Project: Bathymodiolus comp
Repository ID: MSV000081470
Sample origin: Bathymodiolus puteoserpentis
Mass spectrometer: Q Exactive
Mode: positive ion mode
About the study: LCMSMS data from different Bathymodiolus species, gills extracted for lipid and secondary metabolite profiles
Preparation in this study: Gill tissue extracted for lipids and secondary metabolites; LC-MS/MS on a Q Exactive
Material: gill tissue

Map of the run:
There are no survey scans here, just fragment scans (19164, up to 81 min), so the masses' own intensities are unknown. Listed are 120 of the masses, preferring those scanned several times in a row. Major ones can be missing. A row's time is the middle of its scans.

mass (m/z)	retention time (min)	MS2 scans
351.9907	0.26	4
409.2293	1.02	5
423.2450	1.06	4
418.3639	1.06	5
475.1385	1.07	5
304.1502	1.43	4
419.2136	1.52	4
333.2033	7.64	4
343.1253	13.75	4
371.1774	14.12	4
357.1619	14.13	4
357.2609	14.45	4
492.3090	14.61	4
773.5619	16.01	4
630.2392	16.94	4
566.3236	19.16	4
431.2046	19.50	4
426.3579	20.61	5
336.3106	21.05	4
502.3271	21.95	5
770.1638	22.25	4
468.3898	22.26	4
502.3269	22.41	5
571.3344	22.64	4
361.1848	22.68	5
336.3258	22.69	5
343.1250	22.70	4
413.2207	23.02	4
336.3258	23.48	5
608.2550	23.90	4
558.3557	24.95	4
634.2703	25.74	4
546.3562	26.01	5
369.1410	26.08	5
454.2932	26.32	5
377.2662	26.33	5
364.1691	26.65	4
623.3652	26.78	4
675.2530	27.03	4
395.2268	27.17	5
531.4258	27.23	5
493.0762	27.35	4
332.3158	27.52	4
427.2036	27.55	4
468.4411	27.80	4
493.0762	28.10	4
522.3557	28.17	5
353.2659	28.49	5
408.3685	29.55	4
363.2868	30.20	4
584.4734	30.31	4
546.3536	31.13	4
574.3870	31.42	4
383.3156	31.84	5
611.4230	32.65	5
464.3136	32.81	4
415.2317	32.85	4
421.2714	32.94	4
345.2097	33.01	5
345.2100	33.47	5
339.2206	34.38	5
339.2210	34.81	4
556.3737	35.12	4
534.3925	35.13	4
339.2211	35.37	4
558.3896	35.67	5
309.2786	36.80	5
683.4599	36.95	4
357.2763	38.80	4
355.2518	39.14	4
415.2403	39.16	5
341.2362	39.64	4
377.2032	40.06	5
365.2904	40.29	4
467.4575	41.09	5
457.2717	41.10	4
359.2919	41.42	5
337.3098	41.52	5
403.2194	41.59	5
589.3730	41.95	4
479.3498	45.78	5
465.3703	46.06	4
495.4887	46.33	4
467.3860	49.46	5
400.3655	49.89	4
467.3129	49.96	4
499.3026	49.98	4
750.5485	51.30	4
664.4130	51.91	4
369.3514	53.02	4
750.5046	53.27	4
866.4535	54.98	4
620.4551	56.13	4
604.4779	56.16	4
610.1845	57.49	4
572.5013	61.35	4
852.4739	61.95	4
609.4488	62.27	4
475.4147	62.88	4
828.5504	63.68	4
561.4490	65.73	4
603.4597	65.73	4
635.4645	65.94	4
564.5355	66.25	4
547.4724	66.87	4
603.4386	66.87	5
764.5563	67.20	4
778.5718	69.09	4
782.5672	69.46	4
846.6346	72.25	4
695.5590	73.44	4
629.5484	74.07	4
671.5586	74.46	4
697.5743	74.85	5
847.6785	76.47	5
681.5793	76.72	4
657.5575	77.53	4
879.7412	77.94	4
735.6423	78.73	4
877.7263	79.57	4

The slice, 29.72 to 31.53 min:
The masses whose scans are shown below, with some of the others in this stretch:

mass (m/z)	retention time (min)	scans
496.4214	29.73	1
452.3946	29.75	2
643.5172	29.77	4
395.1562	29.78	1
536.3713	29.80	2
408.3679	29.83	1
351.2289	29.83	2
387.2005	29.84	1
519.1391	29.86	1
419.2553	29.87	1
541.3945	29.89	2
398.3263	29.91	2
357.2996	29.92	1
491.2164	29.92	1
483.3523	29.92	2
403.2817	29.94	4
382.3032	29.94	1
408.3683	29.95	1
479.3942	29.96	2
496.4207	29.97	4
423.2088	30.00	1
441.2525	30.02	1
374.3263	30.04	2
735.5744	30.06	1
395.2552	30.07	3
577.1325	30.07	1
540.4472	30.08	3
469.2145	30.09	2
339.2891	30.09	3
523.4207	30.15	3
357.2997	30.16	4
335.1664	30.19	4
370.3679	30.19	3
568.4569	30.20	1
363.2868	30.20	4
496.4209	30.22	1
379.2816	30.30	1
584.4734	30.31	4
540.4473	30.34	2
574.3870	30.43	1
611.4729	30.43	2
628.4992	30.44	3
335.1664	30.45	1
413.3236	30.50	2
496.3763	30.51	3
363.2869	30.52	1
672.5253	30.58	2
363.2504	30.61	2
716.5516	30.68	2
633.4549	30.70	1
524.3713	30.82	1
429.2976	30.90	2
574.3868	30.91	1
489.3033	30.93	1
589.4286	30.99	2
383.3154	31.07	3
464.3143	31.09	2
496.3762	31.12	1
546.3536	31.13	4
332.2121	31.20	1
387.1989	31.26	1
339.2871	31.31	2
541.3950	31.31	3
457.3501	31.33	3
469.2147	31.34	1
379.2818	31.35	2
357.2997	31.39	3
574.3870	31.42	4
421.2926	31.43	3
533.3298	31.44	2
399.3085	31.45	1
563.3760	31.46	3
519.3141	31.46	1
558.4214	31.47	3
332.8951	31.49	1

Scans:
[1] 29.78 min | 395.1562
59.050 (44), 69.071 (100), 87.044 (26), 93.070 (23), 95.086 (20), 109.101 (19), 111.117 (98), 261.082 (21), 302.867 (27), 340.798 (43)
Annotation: Low-mass fragments fit 111.117 C8H15+, 109.101 C8H13+, 95.086 C7H11+, 93.070 C7H9+, 87.044 C4H7O2+, 69.071 C5H9+, 59.050 C3H7O+. Formula candidates: C16H27O11+, score 0.19.

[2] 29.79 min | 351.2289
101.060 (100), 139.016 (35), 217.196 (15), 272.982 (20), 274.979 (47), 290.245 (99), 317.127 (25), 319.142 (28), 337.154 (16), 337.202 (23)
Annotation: Low-mass fragments fit 101.060 C5H9O2+.

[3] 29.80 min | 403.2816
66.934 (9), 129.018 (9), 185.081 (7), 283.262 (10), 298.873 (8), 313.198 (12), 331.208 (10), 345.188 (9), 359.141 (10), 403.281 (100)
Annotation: Ion formula C23H40NaO4+; adduct and structure open. Another ion of the same compound would help confirm this.

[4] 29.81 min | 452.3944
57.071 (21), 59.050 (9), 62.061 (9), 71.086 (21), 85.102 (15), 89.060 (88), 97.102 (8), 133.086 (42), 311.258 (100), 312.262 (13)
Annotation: C24H54NO6+; most likely C24H50O6 as [M+NH4]+. No structure assigned.
Candidates for C24H50O6 [M+NH4]+, with the chance of each: CCCCCCCCCCCCCCOCCOCCOCCOCCOCCO, p=43% | something else, p=57%
Peak formulas, by exact mass: 97.102 C7H13+ | 85.102 C6H13+ | 71.086 C5H11+ | 59.050 C3H7O+ | 57.071 C4H9+

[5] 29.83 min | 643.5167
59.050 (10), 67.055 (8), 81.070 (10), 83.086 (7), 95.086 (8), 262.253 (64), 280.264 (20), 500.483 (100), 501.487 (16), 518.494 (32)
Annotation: Tentatively CCCCCCCCCC=CCCC=CC(O)C(COP(=O)(O)CCN)NC(=O)CCCCCCCCCCCCCCC or a related isomer (C36H71N2O5P, [M+H]+). Likely class: Sphingolipids.
Candidates for C36H71N2O5P [M+H]+, with the chance of each: CCCCCCCCCC=CCCC=CC(O)C(COP(=O)(O)CCN)NC(=O)CCCCCCCCCCCCCCC, p=38% | something else, p=62%
Peak formulas, by exact mass: 518.494 C34H64NO2+ | 500.483 C34H62NO+ | 280.264 C18H34NO+ | 95.086 C7H11+ | 83.086 C6H11+ | 81.070 C6H9+ | 67.055 C5H7+ | 59.050 C3H7O+

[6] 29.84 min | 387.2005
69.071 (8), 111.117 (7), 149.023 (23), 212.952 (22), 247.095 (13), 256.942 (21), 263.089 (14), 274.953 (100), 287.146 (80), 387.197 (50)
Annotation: Tentative composition C19H31O8+. This spectrum alone may not be enough to confirm it.

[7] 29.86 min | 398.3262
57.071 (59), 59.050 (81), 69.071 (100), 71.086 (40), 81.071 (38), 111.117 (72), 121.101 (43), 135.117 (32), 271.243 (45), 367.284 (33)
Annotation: Tentatively the lipid MG 20:3 (C23H40O4, [M+NH4]+).
Peak formulas, by exact mass: 271.243 C20H31+ | 135.117 C10H15+ | 121.101 C9H13+ | 111.117 C8H15+ | 81.071 C6H9+ | 71.086 C5H11+ | 69.071 C5H9+ | 59.050 C3H7O+ | 57.071 C4H9+

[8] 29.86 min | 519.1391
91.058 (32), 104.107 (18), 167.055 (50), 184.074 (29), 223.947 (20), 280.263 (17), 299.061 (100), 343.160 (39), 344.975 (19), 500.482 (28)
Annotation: Likely metal adduct ion.

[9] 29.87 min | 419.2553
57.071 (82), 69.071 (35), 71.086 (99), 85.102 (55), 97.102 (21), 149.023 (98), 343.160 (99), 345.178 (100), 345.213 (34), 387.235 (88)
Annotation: Tentative composition C23H40KO4+. Another ion of the same compound would help confirm this.

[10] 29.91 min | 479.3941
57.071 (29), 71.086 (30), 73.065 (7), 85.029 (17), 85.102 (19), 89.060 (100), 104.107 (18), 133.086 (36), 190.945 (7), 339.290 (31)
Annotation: Tentatively 3,6,9,12,15,18-Hexaoxadotriacontan-1-ol, CCCCCCCCCCCCCCOCCOCCOCCOCCOCCOCCO or a related isomer (C26H54O7, [M+H]+). Likely class: Organooxygen compounds.
Peak formulas, by exact mass: 85.102 C6H13+ | 85.029 C4H5O2+ | 73.065 C4H9O+ | 71.086 C5H11+ | 57.071 C4H9+

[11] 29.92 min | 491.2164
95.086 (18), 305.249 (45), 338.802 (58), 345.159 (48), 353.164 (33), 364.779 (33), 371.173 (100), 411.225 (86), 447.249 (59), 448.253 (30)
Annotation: Neutral losses: C6H10O4 to 345.159. Low-mass fragments fit 95.086 C7H11+.

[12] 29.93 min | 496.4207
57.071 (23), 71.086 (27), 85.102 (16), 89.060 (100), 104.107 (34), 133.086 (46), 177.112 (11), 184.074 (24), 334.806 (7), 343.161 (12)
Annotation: Appears at about the same time as scan 10, and the two masses fit one molecule, C26H54O7, as [M+H]+ there and [M+NH4]+ here. That would make the ion C26H58NO7+.
Peak formulas, by exact mass: 85.102 C6H13+ | 71.086 C5H11+ | 57.071 C4H9+

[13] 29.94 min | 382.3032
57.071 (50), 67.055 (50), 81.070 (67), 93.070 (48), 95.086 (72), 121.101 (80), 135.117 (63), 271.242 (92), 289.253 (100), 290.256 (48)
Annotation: Tentatively the lipid MG 20:3 (C23H40O4, [M+H]+). What was isolated is the M+1 isotope of that ion.

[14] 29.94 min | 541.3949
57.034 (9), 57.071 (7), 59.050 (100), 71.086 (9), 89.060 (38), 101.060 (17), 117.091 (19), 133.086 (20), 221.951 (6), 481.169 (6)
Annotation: Likely PPG (9), CC(O)COC(C)COC(C)COC(C)COC(C)COC(C)COC(C)COC(C)COC(C)CO or a close isomer (C27H56O10, [M+H]+). Likely class: Organooxygen compounds.
Candidates for C27H56O10 [M+H]+, with the chance of each: PPG (9), CC(O)COC(C)COC(C)COC(C)COC(C)COC(C)COC(C)COC(C)COC(C)CO, p=50% | something else, p=50%
Peak formulas, by exact mass: 133.086 C6H13O3+ | 117.091 C6H13O2+ | 101.060 C5H9O2+ | 89.060 C4H9O2+ | 71.086 C5H11+ | 59.050 C3H7O+ | 57.071 C4H9+ | 57.034 C3H5O+

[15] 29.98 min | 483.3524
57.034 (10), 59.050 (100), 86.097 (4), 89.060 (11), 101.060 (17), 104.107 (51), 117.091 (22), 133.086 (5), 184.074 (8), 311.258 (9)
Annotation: Tentatively CC(O)COC(C)COC(C)COC(C)COCC(C)OCC(C)OCC(C)OCC(C)O or a related isomer (C24H50O9, [M+H]+). Likely class: Organooxygen compounds.
Peak formulas, by exact mass: 133.086 C6H13O3+ | 117.091 C6H13O2+ | 101.060 C5H9O2+ | 89.060 C4H9O2+ | 59.050 C3H7O+ | 57.034 C3H5O+

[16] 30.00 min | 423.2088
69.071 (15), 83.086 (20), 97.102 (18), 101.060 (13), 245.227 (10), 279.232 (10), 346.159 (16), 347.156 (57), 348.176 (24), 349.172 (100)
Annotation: Low-mass fragments fit 101.060 C5H9O2+, 97.102 C7H13+, 83.086 C6H11+, 69.071 C5H9+. Formula candidates: C27H32ClO2+, score 0.19.

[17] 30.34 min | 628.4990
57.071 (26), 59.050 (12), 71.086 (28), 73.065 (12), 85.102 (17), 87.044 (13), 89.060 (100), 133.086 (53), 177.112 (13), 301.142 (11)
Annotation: C32H70NO10+; most likely C32H66O10 as [M+NH4]+. No structure assigned. Likely class: Organooxygen compounds.
Candidates for C32H66O10 [M+NH4]+, with the chance of each: CCCCCCCCCCCCCCOCCOCCOCCOCCOCCOCCOCCOCCOCCO, p=50% | something else, p=50%
Peak formulas, by exact mass: 177.112 C8H17O4+ | 133.086 C6H13O3+ | 89.060 C4H9O2+ | 87.044 C4H7O2+ | 85.102 C6H13+ | 73.065 C4H9O+ | 71.086 C5H11+ | 59.050 C3H7O+ | 57.071 C4H9+

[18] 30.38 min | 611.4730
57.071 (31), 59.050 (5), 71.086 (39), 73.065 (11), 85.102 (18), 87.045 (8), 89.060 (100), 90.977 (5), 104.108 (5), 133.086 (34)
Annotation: Elutes with scan 17, and the two masses fit one molecule, C32H66O10, as [M+NH4]+ there and [M+H]+ here. Tentatively CCCCCCCCCCCCCCOCCOCCOCCOCCOCCOCCOCCOCCOCCO or a related isomer (C32H66O10, [M+H]+). Likely class: Organooxygen compounds.
Peak formulas, by exact mass: 133.086 C6H13O3+ | 89.060 C4H9O2+ | 87.045 C4H7O2+ | 85.102 C6H13+ | 73.065 C4H9O+ | 71.086 C5H11+ | 59.050 C3H7O+ | 57.071 C4H9+

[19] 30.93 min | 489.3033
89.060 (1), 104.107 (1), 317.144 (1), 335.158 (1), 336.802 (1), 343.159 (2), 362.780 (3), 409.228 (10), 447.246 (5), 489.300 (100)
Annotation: Low-mass fragments fit 104.107 C5H14NO+, 89.060 C4H9O2+.

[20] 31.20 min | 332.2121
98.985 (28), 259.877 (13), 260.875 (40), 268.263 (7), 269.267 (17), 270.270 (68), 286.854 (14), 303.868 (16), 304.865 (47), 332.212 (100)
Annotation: Unassigned.

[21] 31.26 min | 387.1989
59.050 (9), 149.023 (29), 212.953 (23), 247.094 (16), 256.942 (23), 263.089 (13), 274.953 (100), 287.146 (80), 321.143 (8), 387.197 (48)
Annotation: No annotation.

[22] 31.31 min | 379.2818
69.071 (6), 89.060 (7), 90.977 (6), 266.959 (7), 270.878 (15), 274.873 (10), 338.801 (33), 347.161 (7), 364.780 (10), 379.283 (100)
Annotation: C21H40NaO4+; most likely C21H40O4 as [M+Na]+. No structure assigned.

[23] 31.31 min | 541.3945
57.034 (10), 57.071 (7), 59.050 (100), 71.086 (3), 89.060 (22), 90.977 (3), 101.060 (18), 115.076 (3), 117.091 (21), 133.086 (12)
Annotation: Likely PPG (9), CC(O)COC(C)COC(C)COC(C)COC(C)COC(C)COC(C)COC(C)COC(C)CO or a close isomer (C27H56O10, [M+H]+). Likely class: Organooxygen compounds.
Candidates for C27H56O10 [M+H]+, with the chance of each: PPG (9), CC(O)COC(C)COC(C)COC(C)COC(C)COC(C)COC(C)COC(C)COC(C)CO, p=50% | something else, p=50%
Peak formulas, by exact mass: 133.086 C6H13O3+ | 117.091 C6H13O2+ | 101.060 C5H9O2+ | 89.060 C4H9O2+ | 59.050 C3H7O+ | 57.071 C4H9+ | 57.034 C3H5O+

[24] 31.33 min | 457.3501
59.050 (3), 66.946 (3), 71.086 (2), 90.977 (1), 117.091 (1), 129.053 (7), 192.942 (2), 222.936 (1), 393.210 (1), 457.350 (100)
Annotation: Tentative composition C24H50NaO6+. Another ion of the same compound would help confirm this.
Peak formulas, by exact mass: 457.350 C24H50NaO6+ (precursor) | 129.053 C4H10NaO3+ | 117.091 C6H13O2+ | 71.086 C5H11+ | 59.050 C3H7O+

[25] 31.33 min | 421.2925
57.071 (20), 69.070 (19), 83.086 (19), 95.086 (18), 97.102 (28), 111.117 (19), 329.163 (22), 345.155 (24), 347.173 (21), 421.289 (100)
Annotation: Low-mass fragments fit 111.117 C8H15+, 97.102 C7H13+, 95.086 C7H11+, 83.086 C6H11+, 69.070 C5H9+, 57.071 C4H9+.

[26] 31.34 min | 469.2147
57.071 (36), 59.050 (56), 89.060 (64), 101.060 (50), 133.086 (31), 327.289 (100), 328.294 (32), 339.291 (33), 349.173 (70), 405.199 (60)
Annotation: Neutral losses: CH2O2 + H2O to 405.199. Low-mass fragments fit 133.086 C6H13O3+, 101.060 C5H9O2+, 89.060 C4H9O2+, 57.071 C4H9+. Possible markers: 133.086 (polyethylene glycol unit), 89.060 (polyethylene glycol unit).

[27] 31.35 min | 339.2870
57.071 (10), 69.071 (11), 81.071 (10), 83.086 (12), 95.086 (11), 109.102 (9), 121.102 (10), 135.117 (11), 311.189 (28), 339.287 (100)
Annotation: Low-mass fragments fit 135.117 C10H15+, 121.102 C9H13+, 109.102 C8H13+, 95.086 C7H11+, 83.086 C6H11+, 81.071 C6H9+, 69.071 C5H9+, 57.071 C4H9+.

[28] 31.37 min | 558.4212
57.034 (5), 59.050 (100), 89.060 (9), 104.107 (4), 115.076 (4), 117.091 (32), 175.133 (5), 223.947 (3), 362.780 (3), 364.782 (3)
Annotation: [M+NH4]+ of C27H56O10; best candidate, uncertain: PPG (9), CC(O)COC(C)COC(C)COC(C)COC(C)COC(C)COC(C)COC(C)COC(C)CO. Likely class: Organooxygen compounds.
Candidates for C27H56O10 [M+NH4]+, with the chance of each: PPG (9), CC(O)COC(C)COC(C)COC(C)COC(C)COC(C)COC(C)COC(C)COC(C)CO, p=57% | something else, p=43%
Peak formulas, by exact mass: 175.133 C9H19O3+ | 117.091 C6H13O2+ | 89.060 C4H9O2+ | 59.050 C3H7O+ | 57.034 C3H5O+

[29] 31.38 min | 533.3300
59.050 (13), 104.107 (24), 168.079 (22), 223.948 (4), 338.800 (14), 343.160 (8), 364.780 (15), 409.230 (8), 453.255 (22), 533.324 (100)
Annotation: Low-mass fragments fit 104.107 C5H14NO+, 59.050 C3H7O+. Possible markers: 104.107 (choline).

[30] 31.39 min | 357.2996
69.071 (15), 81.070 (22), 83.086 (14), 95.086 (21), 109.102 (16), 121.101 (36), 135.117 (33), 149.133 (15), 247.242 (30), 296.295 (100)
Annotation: Appears at about the same time as scan 22, and the two masses fit one molecule, C21H40O4, as [M+Na]+ there and [M+H]+ here. That would make the ion C21H41O4+.
Peak formulas, by exact mass: 247.242 C18H31+ | 149.133 C11H17+ | 135.117 C10H15+ | 121.101 C9H13+ | 109.102 C8H13+ | 95.086 C7H11+ | 83.086 C6H11+ | 81.070 C6H9+ | 69.071 C5H9+

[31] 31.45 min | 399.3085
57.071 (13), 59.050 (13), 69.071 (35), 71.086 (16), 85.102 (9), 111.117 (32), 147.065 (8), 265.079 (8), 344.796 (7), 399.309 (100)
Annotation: Low-mass fragments fit 111.117 C8H15+, 85.102 C6H13+, 71.086 C5H11+, 69.071 C5H9+, 59.050 C3H7O+, 57.071 C4H9+. Formula candidates: C21H44NaO5+, score 0.09.

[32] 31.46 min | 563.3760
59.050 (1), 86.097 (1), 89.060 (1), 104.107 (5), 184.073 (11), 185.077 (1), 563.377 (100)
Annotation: Low-mass fragments fit 104.107 C5H14NO+, 89.060 C4H9O2+, 86.097 C5H12N+, 59.050 C3H7O+. Possible markers: 104.107 (choline).

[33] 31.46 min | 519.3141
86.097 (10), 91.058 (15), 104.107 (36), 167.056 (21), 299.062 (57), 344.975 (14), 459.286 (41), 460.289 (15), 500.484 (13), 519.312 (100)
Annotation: Low-mass fragments fit 104.107 C5H14NO+, 86.097 C5H12N+. Possible markers: 104.107 (choline).

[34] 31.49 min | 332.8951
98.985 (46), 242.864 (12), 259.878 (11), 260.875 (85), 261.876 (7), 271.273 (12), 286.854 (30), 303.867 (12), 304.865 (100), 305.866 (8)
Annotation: Likely inorganic or metal-containing ion.

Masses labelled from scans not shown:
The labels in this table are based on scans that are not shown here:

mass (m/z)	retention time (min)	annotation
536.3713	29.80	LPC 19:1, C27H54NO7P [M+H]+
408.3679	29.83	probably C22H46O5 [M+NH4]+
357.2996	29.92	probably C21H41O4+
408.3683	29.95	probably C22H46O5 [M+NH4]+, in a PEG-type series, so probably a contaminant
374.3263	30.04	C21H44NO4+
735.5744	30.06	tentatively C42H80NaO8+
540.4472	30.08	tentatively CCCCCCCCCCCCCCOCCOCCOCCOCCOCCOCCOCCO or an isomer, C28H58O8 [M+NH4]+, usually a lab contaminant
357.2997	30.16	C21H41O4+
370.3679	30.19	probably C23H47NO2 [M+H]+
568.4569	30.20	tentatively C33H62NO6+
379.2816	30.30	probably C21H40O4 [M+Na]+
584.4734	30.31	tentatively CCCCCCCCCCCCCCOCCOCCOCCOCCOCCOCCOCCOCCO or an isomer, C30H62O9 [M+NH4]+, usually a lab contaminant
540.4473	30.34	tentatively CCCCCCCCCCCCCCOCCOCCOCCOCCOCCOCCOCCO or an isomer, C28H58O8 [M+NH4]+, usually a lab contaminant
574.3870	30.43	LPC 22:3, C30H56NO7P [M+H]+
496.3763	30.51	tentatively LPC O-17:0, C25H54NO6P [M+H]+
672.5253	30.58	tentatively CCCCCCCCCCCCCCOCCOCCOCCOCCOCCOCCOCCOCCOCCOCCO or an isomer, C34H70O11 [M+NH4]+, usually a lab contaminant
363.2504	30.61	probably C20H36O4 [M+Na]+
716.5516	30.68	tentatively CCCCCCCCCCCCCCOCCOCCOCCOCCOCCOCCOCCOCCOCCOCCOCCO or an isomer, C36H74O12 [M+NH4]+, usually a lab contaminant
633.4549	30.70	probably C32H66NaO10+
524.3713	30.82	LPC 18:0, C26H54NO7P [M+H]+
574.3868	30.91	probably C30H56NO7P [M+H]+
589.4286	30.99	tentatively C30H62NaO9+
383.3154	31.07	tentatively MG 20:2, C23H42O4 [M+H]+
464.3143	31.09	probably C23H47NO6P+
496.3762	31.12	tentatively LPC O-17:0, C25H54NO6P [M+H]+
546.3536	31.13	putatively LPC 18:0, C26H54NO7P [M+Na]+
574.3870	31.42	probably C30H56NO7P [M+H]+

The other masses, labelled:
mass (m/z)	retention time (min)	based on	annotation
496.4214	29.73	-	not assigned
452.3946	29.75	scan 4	probably C24H50O6 [M+NH4]+, in a PEG-type series, so probably a contaminant
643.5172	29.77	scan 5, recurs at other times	tentatively CCCCCCCCCC=CCCC=CC(O)C(COP(=O)(O)CCN)NC(=O)CCCCCCCCCCCCCCC or an isomer, C36H71N2O5P [M+H]+ (perhaps background, or a peak's tail)
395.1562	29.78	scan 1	not assigned
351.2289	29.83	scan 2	not assigned
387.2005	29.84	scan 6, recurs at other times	tentatively C19H31O8+ (perhaps background, or a peak's tail)
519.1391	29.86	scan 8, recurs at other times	probably a metal adduct ion (perhaps background, or a peak's tail)
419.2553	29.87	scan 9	tentatively C23H40KO4+
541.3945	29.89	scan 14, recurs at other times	likely PPG (9) or an isomer, C27H56O10 [M+H]+, usually a lab contaminant (perhaps background, or a peak's tail)
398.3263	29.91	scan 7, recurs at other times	tentatively MG 20:3, C23H40O4 [M+NH4]+ (perhaps background, or a peak's tail)
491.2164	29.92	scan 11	not assigned
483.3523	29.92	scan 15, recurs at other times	tentatively CC(O)COC(C)COC(C)COC(C)COCC(C)OCC(C)OCC(C)OCC(C)O or an isomer, C24H50O9 [M+H]+ (perhaps background, or a peak's tail)
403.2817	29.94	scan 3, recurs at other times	probably C23H40NaO4+ (perhaps background, or a peak's tail)
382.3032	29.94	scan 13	perhaps an isotope peak of C23H41O4+
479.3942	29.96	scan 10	tentatively 3,6,9,12,15,18-Hexaoxadotriacontan-1-ol or an isomer, C26H54O7 [M+H]+, usually a lab contaminant
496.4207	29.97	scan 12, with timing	probably [M+NH4]+ of the molecule that gives 479.3942 (tentatively 3,6,9,12,15,18-Hexaoxadotriacontan-1-ol or an isomer), usually a lab contaminant
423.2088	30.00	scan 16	not assigned
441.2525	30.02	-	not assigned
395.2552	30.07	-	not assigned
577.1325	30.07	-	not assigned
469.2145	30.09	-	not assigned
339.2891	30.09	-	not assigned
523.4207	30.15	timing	probably [M+H]+ of the molecule that gives 540.4472 (tentatively CCCCCCCCCCCCCCOCCOCCOCCOCCOCCOCCOCCO or an isomer), usually a lab contaminant
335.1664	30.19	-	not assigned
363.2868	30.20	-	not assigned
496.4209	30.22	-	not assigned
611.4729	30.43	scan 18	tentatively CCCCCCCCCCCCCCOCCOCCOCCOCCOCCOCCOCCOCCOCCO or an isomer, C32H66O10 [M+H]+, usually a lab contaminant
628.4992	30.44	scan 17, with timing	probably [M+NH4]+ of the molecule that gives 611.4729 (tentatively CCCCCCCCCCCCCCOCCOCCOCCOCCOCCOCCOCCOCCOCCO or an isomer), usually a lab contaminant
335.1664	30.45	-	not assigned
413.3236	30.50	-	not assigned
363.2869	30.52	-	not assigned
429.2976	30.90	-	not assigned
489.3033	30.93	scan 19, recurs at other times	not assigned (perhaps background, or a peak's tail)
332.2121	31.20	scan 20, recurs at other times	not assigned (perhaps background, or a peak's tail)
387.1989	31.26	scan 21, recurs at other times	not assigned (perhaps background, or a peak's tail)
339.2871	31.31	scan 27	not assigned
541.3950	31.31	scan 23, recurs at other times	likely PPG (9) or an isomer, C27H56O10 [M+H]+, usually a lab contaminant (perhaps background, or a peak's tail)
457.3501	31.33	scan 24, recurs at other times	tentatively C24H50NaO6+ (perhaps background, or a peak's tail)
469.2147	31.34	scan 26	not assigned
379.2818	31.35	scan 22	probably C21H40O4 [M+Na]+
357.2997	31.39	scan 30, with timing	probably [M+H]+ of the molecule that gives 379.2818 (C21H40O4)
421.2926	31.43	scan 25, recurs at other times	not assigned (perhaps background, or a peak's tail)
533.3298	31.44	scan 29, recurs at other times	not assigned (perhaps background, or a peak's tail)
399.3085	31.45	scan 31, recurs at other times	not assigned (perhaps background, or a peak's tail)
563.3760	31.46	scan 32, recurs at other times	not assigned (perhaps background, or a peak's tail)
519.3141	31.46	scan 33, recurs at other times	not assigned (perhaps background, or a peak's tail)
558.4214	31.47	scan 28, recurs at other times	tentatively PPG (9), C27H56O10 [M+NH4]+, usually a lab contaminant (perhaps background, or a peak's tail)
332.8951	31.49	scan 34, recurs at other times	probably an inorganic or metal-containing ion (perhaps background, or a peak's tail)

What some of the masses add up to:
- At 29.96 min, 2 masses probably come from one molecule, tentatively 3,6,9,12,15,18-Hexaoxadotriacontan-1-ol or an isomer (C26H54O7), usually a lab contaminant: 479.3942 [M+H]+ and 496.4207 [M+NH4]+.
- At 30.08 min, 2 masses probably come from one molecule, tentatively CCCCCCCCCCCCCCOCCOCCOCCOCCOCCOCCOCCO or an isomer (C28H58O8), usually a lab contaminant: 540.4472 [M+NH4]+ and 523.4207 [M+H]+.
- At 30.43 min, 2 masses probably come from one molecule, tentatively CCCCCCCCCCCCCCOCCOCCOCCOCCOCCOCCOCCOCCOCCO or an isomer (C32H66O10), usually a lab contaminant: 611.4729 [M+H]+ and 628.4992 [M+NH4]+.
- At 31.35 min, 2 masses probably come from one molecule, C21H40O4: 379.2818 [M+Na]+ and 357.2997 [M+H]+.